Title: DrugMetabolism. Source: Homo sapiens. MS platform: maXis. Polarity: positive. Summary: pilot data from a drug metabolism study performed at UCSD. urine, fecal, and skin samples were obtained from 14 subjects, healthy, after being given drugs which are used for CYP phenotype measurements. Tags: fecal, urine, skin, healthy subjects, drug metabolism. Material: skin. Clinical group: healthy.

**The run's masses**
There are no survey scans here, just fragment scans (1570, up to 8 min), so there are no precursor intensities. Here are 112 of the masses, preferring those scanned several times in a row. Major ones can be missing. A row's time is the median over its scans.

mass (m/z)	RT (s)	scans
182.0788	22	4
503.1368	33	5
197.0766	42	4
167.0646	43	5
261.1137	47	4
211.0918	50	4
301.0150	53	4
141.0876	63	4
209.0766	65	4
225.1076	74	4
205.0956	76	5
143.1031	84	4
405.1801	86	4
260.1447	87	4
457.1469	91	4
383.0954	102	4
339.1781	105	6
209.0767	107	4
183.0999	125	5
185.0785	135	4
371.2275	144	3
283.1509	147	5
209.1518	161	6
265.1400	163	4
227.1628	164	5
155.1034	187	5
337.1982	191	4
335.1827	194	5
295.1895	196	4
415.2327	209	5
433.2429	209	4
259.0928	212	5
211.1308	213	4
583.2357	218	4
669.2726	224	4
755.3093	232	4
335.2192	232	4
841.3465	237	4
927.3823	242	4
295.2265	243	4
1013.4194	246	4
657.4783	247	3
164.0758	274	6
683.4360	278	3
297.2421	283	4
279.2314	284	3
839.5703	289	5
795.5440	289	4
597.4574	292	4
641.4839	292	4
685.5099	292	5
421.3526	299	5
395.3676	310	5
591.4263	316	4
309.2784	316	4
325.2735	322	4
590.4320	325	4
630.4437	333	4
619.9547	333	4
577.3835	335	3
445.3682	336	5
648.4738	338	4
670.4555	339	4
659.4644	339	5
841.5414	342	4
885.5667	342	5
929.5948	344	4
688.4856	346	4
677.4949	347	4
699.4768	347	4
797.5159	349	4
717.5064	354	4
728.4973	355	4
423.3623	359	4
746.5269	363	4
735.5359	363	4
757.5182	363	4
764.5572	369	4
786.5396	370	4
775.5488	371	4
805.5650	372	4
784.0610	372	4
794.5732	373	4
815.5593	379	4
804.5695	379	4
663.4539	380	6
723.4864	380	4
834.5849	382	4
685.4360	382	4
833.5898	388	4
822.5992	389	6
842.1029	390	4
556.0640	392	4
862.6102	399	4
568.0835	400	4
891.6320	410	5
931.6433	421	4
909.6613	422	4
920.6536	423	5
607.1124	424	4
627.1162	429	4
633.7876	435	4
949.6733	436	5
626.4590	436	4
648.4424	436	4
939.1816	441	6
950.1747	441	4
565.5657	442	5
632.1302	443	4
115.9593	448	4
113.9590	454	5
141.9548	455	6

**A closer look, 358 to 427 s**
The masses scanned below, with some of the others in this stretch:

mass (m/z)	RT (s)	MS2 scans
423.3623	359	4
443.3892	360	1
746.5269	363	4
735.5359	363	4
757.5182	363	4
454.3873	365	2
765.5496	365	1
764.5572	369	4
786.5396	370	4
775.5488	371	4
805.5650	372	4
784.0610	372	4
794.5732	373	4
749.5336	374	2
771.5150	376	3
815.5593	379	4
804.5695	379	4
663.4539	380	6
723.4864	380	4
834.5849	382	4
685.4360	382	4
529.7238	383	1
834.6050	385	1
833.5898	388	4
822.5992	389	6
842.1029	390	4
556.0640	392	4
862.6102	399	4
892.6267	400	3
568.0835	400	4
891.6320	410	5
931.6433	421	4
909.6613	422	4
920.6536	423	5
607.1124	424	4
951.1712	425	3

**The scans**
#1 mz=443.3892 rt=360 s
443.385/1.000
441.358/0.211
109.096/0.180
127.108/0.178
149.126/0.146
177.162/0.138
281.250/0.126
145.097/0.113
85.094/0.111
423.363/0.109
Tentative composition C30H51O2+.

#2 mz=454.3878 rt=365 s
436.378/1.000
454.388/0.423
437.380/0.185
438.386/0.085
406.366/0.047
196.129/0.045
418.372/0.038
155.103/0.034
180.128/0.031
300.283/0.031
Tentative composition C27H52NO4+. A better scan would help confirm this.
Annotated peaks: 454.388 precursor; 436.378 C27H50NO3+ (loss of H2O); 406.366 C26H48NO2+ (loss of CH4O2)

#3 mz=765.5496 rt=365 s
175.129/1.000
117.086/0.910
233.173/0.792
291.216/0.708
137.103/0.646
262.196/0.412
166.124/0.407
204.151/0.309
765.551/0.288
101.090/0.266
Small ions: 166.124 C10H16NO+. Formula: undetermined. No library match.

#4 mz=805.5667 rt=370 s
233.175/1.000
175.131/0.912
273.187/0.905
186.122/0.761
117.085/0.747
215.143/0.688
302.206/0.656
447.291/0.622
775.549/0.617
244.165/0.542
Mass differences fit CH2O to 775.549. Formula: undetermined. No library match.

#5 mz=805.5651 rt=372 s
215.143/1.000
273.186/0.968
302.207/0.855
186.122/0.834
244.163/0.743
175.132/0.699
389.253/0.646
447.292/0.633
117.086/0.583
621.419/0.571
Tentative composition C46H79NO8P+. The selected precursor is its M+1 isotope peak.

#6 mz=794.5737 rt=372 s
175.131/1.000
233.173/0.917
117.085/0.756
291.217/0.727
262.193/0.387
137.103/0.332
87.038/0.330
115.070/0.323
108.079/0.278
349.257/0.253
Tentative composition C43H82NNaO8P+. This ion alone may not settle the call.

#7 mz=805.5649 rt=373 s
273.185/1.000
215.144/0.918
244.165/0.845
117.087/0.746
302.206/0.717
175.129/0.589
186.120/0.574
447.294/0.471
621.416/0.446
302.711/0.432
A weak lead: PC 38:7, C46H78NO8P, [M+H]+. The selected precursor is its M+1 isotope peak.

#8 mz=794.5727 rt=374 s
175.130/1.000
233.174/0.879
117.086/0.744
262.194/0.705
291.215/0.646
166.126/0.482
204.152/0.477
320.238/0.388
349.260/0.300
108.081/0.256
Tentative composition C43H82NNaO8P+. This ion alone may not settle the call.
Annotated peaks: 320.238 C23H30N+; 291.215 C15H31O5+; 233.174 C12H25O4+; 175.130 C9H19O3+; 108.081 C7H10N+

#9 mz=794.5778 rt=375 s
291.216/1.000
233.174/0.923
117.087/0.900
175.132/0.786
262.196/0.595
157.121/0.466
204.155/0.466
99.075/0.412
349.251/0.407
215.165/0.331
Formula: undetermined. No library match.

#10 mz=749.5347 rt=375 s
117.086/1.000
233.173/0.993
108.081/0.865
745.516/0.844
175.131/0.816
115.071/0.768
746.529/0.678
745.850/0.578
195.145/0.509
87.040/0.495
Small ions: 108.081 C7H10N+. Formula: undetermined. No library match.

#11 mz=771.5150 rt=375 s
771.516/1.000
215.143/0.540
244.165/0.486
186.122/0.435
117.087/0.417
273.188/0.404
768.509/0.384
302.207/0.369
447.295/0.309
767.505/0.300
Formula: undetermined. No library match.

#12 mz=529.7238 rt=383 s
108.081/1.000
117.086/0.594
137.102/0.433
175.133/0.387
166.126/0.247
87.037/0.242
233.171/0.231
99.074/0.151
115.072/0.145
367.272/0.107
Small ions: 108.081 C7H10N+. Formula: undetermined. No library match.

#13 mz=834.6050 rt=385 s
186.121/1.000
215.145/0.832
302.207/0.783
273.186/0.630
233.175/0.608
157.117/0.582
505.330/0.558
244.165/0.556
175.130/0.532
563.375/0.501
Tentative composition C48H85NO8P+. A better scan would help confirm this.
Annotated peaks: 505.330 C26H50O7P+; 273.186 C18H25O2+; 233.175 C12H25O4+

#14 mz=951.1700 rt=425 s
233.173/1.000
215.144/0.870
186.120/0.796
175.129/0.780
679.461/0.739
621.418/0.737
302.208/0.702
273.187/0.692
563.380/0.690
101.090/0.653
Formula: undetermined. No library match.

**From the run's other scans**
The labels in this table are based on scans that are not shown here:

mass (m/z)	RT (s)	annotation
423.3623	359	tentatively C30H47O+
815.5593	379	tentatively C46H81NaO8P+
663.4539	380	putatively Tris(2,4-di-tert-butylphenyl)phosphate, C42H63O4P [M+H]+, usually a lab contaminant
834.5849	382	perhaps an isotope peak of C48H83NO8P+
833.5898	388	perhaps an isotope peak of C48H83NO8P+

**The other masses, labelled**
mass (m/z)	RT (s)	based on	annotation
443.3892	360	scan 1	tentatively C30H51O2+
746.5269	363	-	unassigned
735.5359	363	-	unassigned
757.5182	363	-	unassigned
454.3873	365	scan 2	tentatively C27H52NO4+
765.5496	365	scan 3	unassigned
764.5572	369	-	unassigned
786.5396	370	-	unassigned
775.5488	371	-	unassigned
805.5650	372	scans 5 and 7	perhaps an isotope peak of C46H79NO8P+
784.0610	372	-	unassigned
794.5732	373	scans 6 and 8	tentatively C43H82NNaO8P+
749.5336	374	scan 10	unassigned
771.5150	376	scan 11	unassigned
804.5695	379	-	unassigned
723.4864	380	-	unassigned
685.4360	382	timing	probably [M+Na]+ of the molecule that gives 663.4539 (putatively Tris(2,4-di-tert-butylphenyl)phosphate), usually a lab contaminant
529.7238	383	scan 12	unassigned
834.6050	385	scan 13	tentatively C48H85NO8P+
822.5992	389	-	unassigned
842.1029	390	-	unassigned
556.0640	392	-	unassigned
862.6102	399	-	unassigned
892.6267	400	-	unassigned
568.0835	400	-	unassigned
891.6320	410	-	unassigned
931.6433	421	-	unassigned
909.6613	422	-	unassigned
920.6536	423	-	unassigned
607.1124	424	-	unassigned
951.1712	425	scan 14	unassigned

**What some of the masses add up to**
- At 380 s, 2 masses probably come from one molecule, putatively Tris(2,4-di-tert-butylphenyl)phosphate (C42H63O4P), usually a lab contaminant: 663.4539 [M+H]+ and 685.4360 [M+Na]+.